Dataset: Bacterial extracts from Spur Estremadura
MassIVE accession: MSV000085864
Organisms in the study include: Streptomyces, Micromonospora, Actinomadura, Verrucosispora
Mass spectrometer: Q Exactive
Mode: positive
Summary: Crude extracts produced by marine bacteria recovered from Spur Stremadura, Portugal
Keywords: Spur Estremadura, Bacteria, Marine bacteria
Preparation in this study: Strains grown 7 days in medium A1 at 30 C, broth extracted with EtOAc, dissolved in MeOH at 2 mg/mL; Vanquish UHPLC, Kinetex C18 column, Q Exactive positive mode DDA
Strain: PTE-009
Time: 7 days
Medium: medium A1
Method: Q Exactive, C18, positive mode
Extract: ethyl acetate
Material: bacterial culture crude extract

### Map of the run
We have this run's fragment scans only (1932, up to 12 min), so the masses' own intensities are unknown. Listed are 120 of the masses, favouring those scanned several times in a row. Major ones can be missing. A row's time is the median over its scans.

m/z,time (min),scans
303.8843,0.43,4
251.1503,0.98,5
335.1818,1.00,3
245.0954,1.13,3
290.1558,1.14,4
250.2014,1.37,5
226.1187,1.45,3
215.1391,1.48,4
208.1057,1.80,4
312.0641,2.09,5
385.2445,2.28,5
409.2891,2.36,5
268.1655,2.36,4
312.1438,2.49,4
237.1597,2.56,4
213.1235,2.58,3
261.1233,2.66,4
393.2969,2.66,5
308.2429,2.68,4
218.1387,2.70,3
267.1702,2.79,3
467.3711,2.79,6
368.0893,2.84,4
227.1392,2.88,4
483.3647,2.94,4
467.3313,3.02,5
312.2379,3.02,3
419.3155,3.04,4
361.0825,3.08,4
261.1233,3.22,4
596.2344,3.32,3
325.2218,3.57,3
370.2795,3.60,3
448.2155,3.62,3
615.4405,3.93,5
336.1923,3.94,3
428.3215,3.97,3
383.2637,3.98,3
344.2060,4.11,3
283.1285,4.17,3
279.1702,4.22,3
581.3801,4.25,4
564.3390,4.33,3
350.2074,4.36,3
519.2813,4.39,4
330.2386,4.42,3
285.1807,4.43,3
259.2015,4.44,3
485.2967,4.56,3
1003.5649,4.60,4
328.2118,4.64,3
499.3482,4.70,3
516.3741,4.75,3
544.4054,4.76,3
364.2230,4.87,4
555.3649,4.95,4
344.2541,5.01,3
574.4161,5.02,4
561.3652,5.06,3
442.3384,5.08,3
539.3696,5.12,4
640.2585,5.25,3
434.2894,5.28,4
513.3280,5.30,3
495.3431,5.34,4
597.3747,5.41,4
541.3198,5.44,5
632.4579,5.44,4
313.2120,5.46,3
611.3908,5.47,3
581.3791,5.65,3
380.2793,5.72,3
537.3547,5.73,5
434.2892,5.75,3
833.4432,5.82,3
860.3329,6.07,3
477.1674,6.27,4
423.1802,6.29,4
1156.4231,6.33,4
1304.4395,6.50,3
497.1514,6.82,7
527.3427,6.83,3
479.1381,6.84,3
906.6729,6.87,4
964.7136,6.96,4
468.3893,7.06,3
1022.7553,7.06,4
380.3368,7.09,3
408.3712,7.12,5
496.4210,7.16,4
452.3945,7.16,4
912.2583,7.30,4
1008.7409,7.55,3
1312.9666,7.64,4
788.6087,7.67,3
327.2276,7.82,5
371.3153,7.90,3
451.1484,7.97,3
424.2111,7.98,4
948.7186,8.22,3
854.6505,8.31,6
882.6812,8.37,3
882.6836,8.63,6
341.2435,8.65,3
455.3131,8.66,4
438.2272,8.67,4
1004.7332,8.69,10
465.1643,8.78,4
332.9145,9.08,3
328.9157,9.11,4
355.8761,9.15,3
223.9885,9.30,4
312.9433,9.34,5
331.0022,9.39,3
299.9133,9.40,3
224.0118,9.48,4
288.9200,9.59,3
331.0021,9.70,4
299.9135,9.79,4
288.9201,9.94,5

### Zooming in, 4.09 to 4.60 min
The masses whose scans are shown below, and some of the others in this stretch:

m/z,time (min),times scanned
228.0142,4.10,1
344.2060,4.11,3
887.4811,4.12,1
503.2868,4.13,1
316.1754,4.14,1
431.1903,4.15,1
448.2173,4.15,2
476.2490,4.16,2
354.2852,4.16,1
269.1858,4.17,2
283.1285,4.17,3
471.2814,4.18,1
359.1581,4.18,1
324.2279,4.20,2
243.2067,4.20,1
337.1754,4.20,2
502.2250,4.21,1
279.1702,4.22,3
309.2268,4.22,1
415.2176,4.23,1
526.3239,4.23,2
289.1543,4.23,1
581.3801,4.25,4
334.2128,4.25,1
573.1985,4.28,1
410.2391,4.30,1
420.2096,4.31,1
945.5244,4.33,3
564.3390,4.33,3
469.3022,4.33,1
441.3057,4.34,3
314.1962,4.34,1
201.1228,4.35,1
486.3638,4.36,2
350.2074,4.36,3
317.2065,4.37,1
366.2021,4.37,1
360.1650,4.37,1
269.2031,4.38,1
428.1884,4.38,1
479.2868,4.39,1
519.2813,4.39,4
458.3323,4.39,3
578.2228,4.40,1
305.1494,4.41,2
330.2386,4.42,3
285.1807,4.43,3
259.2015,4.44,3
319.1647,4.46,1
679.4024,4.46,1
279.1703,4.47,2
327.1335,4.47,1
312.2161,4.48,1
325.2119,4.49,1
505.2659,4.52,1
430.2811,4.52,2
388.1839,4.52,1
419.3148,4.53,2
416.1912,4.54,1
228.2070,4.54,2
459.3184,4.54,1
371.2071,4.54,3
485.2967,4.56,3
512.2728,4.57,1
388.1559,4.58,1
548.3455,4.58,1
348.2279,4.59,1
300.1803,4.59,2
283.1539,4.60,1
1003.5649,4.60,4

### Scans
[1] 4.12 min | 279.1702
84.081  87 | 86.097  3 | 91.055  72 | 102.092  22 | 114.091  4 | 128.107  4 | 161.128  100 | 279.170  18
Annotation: Assigned product ions: 161.128 C7H17N2O2+, 84.081 C5H10N+. Likely N-(5-acetamidopentyl)-N-hydroxy-2-phenylacetamide, CC(=O)NCCCCCN(O)C(=O)Cc1ccccc1 (C15H22N2O3, [M+H]+).
Ranked candidates for C15H22N2O3 [M+H]+:
  N-(5-acetamidopentyl)-N-hydroxy-2-phenylacetamide, CC(=O)NCCCCCN(O)C(=O)Cc1ccccc1, p=0.74
  not listed, p=0.26

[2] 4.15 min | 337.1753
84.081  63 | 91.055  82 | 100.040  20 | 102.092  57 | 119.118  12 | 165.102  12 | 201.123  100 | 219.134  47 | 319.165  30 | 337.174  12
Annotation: Assigned product ions: 201.123 C9H17N2O3+, 102.092 C5H12NO+, 91.055 C7H7+, 84.081 C5H10N+. Tentatively legonoxamine B, O=C(O)CCC(=O)NCCCCCN(O)C(=O)Cc1ccccc1 (C17H24N2O5, [M+H]+).
Ranked candidates for C17H24N2O5 [M+H]+:
  legonoxamine B, O=C(O)CCC(=O)NCCCCCN(O)C(=O)Cc1ccccc1, p=0.69
  not listed, p=0.31

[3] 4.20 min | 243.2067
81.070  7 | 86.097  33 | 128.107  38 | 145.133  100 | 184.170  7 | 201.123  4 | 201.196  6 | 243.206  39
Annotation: Assigned ions: 145.133 C7H17N2O+, 128.107 C7H14NO+, 86.097 C5H12N+. Likely formula C13H26N2O2 ([M+H]+, ion C13H27N2O2+).

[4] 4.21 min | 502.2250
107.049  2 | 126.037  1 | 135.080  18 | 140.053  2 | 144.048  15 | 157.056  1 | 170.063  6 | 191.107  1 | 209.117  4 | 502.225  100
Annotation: Formula candidates: C27H36NO6S+, score 0.11.

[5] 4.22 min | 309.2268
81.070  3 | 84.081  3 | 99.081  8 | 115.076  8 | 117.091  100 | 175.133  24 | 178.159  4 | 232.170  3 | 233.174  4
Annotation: Assigned ions: 175.133 C9H19O3+, 117.091 C6H13O2+, 115.076 C6H11O2+, 99.081 C6H11O+. Likely formula C15H32O6 ([M+H]+, ion C15H33O6+).
Ranked candidates for C15H32O6 [M+H]+:
  PPG (5), CC(O)COC(C)COC(C)COC(C)COC(C)CO, p=0.20
  OCCCOCCCOCCCOCCCOCCCO, p=0.10
  CC(O)COCC(C)OC(C)COCC(C)OC(C)CO, p=0.08
  CC(O)COC(C)COCC(C)OCC(C)OCC(C)O, p=0.05
  CC(O)COCC(C)OCC(C)OCC(C)OCC(C)O (in silico), p=0.03
  not listed, p=0.54

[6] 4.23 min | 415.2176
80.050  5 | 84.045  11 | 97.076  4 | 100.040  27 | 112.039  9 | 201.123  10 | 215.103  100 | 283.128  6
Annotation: Fragments: 215.103 C9H15N2O4+, 201.123 C9H17N2O3+, 100.040 C4H6NO2+, 84.045 C4H6NO+. Likely formula C18H30N4O7 ([M+H]+, ion C18H31N4O7+).

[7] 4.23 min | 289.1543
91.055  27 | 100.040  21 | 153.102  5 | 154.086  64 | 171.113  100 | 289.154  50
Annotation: Formula candidates: C16H21N2O3+, score 0.68. Top candidate: [M+H]+ of C16H20N2O3. If C16H21N2O3+: assigned ions: 171.113 C8H15N2O2+, 154.086 C8H12NO2+, 153.102 C8H13N2O+, 100.040 C4H6NO2+, 91.055 C7H7+.

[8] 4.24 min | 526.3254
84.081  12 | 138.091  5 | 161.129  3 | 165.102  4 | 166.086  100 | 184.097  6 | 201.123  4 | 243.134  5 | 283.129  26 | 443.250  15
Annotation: Fragments: 166.086 C9H12NO2+, 84.081 C5H10N+. Likely formula C25H43N5O7 ([M+H]+, ion C25H44N5O7+).

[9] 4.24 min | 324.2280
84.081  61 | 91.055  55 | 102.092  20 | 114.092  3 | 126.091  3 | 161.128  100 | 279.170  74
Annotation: Formula candidates: C17H30N3O3+, score 0.77. Top candidate: [M+H]+ of C17H29N3O3. If C17H30N3O3+: fragment formulas: 279.170 C15H23N2O3+, 161.128 C7H17N2O2+, 84.081 C5H10N+. Neutral losses: C2H7N to 279.170.

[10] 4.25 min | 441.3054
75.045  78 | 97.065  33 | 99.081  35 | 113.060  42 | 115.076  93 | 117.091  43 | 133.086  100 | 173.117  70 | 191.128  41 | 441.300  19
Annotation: Assigned product ions: 173.117 C9H17O3+, 133.086 C6H13O3+, 115.076 C6H11O2+, 75.045 C3H7O2+. Likely formula C21H44O9 ([M+H]+, ion C21H45O9+).

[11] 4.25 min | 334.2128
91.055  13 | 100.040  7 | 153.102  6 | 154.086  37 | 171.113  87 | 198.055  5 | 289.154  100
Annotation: Formula candidates: C18H28N3O3+, score 0.54. Top candidate: [M+H]+ of C18H27N3O3. If C18H28N3O3+: peaks explained: 289.154 C16H21N2O3+, 171.113 C8H15N2O2+, 154.086 C8H12NO2+, 91.055 C7H7+. Neutral losses: C2H7N to 289.154.

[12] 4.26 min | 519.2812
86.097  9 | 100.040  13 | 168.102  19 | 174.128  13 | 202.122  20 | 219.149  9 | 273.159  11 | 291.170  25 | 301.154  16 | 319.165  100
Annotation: Peaks explained: 202.122 C13H16NO+, 168.102 C9H14NO2+, 100.040 C4H6NO2+. Likely formula C26H38N4O7 ([M+H]+, ion C26H39N4O7+).
Ranked candidates for C26H38N4O7 [M+H]+:
  O=C(CCC(=O)N(O)CCCCCN1C(=O)CCC1=O)NCCCCCN(O)C(=O)Cc1ccccc1, p=0.31
  not listed, p=0.69

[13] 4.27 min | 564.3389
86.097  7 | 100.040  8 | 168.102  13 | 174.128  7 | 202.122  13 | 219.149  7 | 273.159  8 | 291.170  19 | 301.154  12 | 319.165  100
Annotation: Formula candidates: C27H50NO11+, score 0.19. Low-mass fragments fit 86.097 C5H12N+.

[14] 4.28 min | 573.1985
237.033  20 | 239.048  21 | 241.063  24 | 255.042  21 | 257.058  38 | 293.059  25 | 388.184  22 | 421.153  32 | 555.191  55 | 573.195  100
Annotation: Formula candidates: C30H29N4O8+, score 0.18; C35H29N2O6+, score 0.12. Neutral losses: H2O to 555.191.

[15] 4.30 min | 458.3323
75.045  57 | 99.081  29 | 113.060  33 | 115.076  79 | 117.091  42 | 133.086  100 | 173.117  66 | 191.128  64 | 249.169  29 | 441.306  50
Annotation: Comes out with scan 10, and together they fit one molecule, C21H44O9, as [M+H]+ there and [M+NH4]+ here. So this ion is probably C21H48NO9+.

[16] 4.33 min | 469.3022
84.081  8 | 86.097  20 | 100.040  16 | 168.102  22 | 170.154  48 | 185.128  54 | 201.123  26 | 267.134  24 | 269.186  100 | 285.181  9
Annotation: Low-mass fragments fit 86.097 C5H12N+, 84.081 C5H10N+. Possible markers: 86.097 (leucine or isoleucine immonium).

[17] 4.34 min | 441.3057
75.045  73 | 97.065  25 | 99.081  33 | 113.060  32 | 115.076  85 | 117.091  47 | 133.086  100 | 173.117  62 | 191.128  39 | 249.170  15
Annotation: Fragments: 191.128 C9H19O4+, 173.117 C9H17O3+, 133.086 C6H13O3+, 117.091 C6H13O2+, 115.076 C6H11O2+, 75.045 C3H7O2+. Likely formula C21H44O9 ([M+H]+, ion C21H45O9+).

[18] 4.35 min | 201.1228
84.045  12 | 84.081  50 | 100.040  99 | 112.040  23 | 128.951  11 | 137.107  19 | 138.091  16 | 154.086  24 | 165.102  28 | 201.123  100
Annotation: Fragments: 100.040 C4H6NO2+, 84.081 C5H10N+. Composition C9H17N2O3+; not identified further.
Ranked candidates for C9H16N2O3 [M+H]+:
  1-[5-(hydroxyamino)pentyl]pyrrolidine-2,5-dione, O=C1CCC(=O)N1CCCCCNO, p=0.40
  not listed, p=0.60

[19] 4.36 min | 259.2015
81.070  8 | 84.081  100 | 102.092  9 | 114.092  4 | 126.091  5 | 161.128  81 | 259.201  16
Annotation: Fragments: 161.128 C7H17N2O2+, 102.092 C5H12NO+, 84.081 C5H10N+, 81.070 C6H9+. Likely formula C13H26N2O3 ([M+H]+, ion C13H27N2O3+).

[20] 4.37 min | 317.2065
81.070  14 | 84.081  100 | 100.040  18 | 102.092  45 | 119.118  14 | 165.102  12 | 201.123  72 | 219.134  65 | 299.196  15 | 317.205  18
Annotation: Assigned ions: 219.134 C9H19N2O4+, 201.123 C9H17N2O3+, 84.081 C5H10N+. Likely formula C15H28N2O5 ([M+H]+, ion C15H29N2O5+).

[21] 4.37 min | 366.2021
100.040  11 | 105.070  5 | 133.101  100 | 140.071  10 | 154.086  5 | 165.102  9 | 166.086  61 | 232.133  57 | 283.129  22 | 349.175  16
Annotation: Formula candidates: C18H28N3O5+, score 0.66. If C18H28N3O5+: fragments: 232.133 C14H18NO2+, 166.086 C9H12NO2+, 133.101 C10H13+. Neutral losses: NH3 to 349.175.

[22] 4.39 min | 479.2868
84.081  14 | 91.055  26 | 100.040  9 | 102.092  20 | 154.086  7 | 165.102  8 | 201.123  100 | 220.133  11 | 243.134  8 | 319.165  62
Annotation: Assigned product ions: 201.123 C9H17N2O3+, 91.055 C7H7+. Likely formula C24H38N4O6 ([M+H]+, ion C24H39N4O6+).
Ranked candidates for C24H38N4O6 [M+H]+:
  Terragine D, CC(=O)NCCCCCN(O)C(=O)CCC(=O)NCCCCCN(O)C(=O)Cc1ccccc1, p=0.17
  CC(=O)N(O)CCCCCNC(=O)CCC(=O)N(O)CCCCCNC(=O)Cc1ccccc1 (in silico), p=0.05
  not listed, p=0.78

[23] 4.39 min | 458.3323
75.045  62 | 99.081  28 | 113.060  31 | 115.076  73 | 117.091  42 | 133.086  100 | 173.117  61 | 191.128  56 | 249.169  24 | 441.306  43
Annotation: Elutes with scan 10, and together they fit one molecule, C21H44O9, as [M+H]+ there and [M+NH4]+ here. So this ion is probably C21H48NO9+.

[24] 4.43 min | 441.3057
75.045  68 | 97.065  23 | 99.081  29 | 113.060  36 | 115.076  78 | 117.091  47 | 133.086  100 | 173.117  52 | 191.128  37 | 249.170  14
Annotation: Assigned ions: 173.117 C9H17O3+, 133.086 C6H13O3+, 115.076 C6H11O2+, 75.045 C3H7O2+. Likely formula C21H44O9 ([M+H]+, ion C21H45O9+).

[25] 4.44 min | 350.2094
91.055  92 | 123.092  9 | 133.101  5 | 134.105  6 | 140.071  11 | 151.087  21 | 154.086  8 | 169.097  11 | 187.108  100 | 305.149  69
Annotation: Assigned ions: 305.149 C16H21N2O4+, 187.108 C8H15N2O3+, 151.087 C8H11N2O+, 91.055 C7H7+. Ion formula probably C18H28N3O4+.

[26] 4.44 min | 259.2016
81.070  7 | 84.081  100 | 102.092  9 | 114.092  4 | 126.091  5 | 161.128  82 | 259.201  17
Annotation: Likely formula C13H26N2O3 ([M+H]+, ion C13H27N2O3+).

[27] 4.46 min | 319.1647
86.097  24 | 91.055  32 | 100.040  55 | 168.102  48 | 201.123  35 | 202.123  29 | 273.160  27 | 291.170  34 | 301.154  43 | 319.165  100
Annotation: Fragment formulas: 301.154 C17H21N2O3+, 201.123 C9H17N2O3+, 168.102 C9H14NO2+, 100.040 C4H6NO2+. Likely formula C17H22N2O4 ([M+H]+, ion C17H23N2O4+).
Ranked candidates for C17H22N2O4 [M+H]+:
  Terragine B, O=C(Cc1ccccc1)N(O)CCCCCN1C(=O)CCC1=O, p=0.35
  O=C(NCCCCCN1C(=O)CCC1=O)C(O)c1ccccc1 (in silico), p=0.04
  not listed, p=0.61

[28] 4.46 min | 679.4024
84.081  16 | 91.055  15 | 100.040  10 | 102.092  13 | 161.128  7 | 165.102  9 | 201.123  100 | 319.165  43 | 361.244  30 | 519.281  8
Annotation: Assigned ions: 361.244 C16H33N4O5+, 201.123 C9H17N2O3+, 84.081 C5H10N+. Likely formula C33H54N6O9 ([M+H]+, ion C33H55N6O9+). Likely class: Benzene and substituted derivatives.
Ranked candidates for C33H54N6O9 [M+H]+:
  CC(=O)N(O)CCCCCNC(=O)CCC(=O)N(O)CCCCCNC(=O)CCC(=O)N(O)CCCCCNC(=O)Cc1ccccc1, p=0.23
  CC(=O)NCCCCCN(O)C(=O)CCC(=O)NCCCCCN(O)C(=O)CCC(=O)NCCCCCN(O)C(=O)Cc1ccccc1 (in silico), p=0.03
  not listed, p=0.74

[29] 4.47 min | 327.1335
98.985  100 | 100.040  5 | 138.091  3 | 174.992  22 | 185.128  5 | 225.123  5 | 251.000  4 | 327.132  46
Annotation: Composition C16H20N2NaO4+; not identified further. Another ion of the same compound would help confirm this.

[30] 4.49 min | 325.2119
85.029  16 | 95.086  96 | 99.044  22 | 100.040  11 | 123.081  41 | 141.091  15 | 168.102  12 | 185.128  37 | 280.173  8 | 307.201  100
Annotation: Assigned product ions: 307.201 C17H27N2O3+, 185.128 C9H17N2O2+, 123.081 C8H11O+, 99.044 C5H7O2+, 95.086 C7H11+, 85.029 C4H5O2+. Likely formula C17H28N2O4 ([M+H]+, ion C17H29N2O4+).

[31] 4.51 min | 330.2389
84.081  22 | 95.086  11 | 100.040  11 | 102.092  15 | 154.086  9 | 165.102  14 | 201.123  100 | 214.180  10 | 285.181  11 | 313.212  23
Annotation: Fragment formulas: 313.212 C16H29N2O4+, 201.123 C9H17N2O3+, 84.081 C5H10N+. Ion formula probably C16H32N3O4+.

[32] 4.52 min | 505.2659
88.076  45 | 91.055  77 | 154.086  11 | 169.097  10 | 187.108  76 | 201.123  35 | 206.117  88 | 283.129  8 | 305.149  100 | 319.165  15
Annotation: Assigned product ions: 206.117 C12H16NO2+, 201.123 C9H17N2O3+, 187.108 C8H15N2O3+, 154.086 C8H12NO2+, 91.055 C7H7+, 88.076 C4H10NO+. Likely formula C25H36N4O7 ([M+H]+, ion C25H37N4O7+).

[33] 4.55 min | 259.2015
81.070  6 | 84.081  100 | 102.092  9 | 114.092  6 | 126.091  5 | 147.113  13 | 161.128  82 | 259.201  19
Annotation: Assigned ions: 161.128 C7H17N2O2+, 84.081 C5H10N+. Likely formula C13H26N2O3 ([M+H]+, ion C13H27N2O3+). Likely class: Fatty Acyls.

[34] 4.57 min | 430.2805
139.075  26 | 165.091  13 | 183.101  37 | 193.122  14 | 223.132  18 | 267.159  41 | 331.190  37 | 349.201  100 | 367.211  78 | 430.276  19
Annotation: Likely formula C22H36O7 ([M+NH4]+, ion C22H40NO7+).

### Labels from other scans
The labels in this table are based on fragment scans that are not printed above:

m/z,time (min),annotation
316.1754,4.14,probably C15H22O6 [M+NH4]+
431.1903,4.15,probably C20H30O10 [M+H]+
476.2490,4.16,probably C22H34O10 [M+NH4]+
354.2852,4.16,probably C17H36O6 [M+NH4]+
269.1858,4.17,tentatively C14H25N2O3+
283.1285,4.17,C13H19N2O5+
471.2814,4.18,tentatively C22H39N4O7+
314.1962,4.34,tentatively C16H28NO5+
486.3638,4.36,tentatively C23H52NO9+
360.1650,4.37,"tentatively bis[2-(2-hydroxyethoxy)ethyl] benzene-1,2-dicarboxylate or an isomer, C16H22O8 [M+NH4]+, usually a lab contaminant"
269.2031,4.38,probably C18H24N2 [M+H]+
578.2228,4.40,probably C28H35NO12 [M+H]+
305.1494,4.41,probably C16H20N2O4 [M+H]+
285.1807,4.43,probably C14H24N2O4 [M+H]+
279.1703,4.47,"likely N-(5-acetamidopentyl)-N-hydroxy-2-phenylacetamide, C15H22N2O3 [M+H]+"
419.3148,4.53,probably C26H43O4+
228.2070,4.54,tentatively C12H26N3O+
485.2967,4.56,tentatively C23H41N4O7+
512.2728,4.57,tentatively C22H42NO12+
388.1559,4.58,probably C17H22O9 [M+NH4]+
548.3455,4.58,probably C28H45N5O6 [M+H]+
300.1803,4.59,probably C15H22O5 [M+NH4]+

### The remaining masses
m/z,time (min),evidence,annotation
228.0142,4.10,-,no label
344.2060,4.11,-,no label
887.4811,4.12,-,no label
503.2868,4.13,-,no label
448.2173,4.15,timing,probably [M+NH4]+ of the molecule that gives 431.1903 (C20H30O10)
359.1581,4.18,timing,probably [M+Na]+ of the molecule that gives 337.1754 (tentatively legonoxamine B)
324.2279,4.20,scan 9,no label
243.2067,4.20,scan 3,probably C13H26N2O2 [M+H]+
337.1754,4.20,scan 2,"tentatively legonoxamine B, C17H24N2O5 [M+H]+"
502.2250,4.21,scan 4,no label
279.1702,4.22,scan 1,"likely N-(5-acetamidopentyl)-N-hydroxy-2-phenylacetamide, C15H22N2O3 [M+H]+"
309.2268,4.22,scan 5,probably C15H32O6 [M+H]+
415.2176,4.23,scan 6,probably C18H30N4O7 [M+H]+
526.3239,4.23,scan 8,probably C25H43N5O7 [M+H]+
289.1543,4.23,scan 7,no label
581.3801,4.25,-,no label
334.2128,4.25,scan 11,no label
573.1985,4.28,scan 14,no label
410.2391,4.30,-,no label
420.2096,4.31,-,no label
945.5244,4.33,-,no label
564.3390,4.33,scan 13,no label
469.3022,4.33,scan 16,no label
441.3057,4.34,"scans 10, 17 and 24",probably C21H44O9 [M+H]+
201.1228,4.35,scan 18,C9H17N2O3+
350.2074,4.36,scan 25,tentatively C18H28N3O4+
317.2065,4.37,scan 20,probably C15H28N2O5 [M+H]+
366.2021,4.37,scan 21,no label
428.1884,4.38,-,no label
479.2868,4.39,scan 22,probably C24H38N4O6 [M+H]+
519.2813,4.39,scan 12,probably C26H38N4O7 [M+H]+
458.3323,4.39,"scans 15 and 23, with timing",probably [M+NH4]+ of the molecule that gives 441.3057 (C21H44O9)
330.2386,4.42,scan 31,tentatively C16H32N3O4+
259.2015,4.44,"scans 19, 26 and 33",probably C13H26N2O3 [M+H]+
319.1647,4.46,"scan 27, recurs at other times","probably C17H22N2O4 [M+H]+ (perhaps background, or a peak's tail)"
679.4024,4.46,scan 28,probably C33H54N6O9 [M+H]+
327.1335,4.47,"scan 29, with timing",probably [M+Na]+ of the molecule that gives 305.1494 (C16H20N2O4)
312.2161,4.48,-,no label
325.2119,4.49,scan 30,probably C17H28N2O4 [M+H]+
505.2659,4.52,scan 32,probably C25H36N4O7 [M+H]+
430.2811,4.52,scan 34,probably C22H36O7 [M+NH4]+
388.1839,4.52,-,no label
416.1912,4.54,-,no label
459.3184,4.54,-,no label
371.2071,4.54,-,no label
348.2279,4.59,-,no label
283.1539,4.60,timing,probably [M+H]+ of the molecule that gives 300.1803 (C15H22O5)
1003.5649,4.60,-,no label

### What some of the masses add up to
- At 4.15 min, 2 masses probably come from one molecule, C20H30O10: 431.1903 [M+H]+ and 448.2173 [M+NH4]+.
- At 4.20 min, 2 masses probably come from one molecule, tentatively legonoxamine B (C17H24N2O5): 337.1754 [M+H]+ and 359.1581 [M+Na]+.
- At 4.34 min, 2 masses probably come from one molecule, C21H44O9: 441.3057 [M+H]+ and 458.3323 [M+NH4]+.
- At 4.41 min, 2 masses probably come from one molecule, C16H20N2O4: 305.1494 [M+H]+ and 327.1335 [M+Na]+.
- At 4.59 min, 2 masses probably come from one molecule, C15H22O5: 300.1803 [M+NH4]+ and 283.1539 [M+H]+.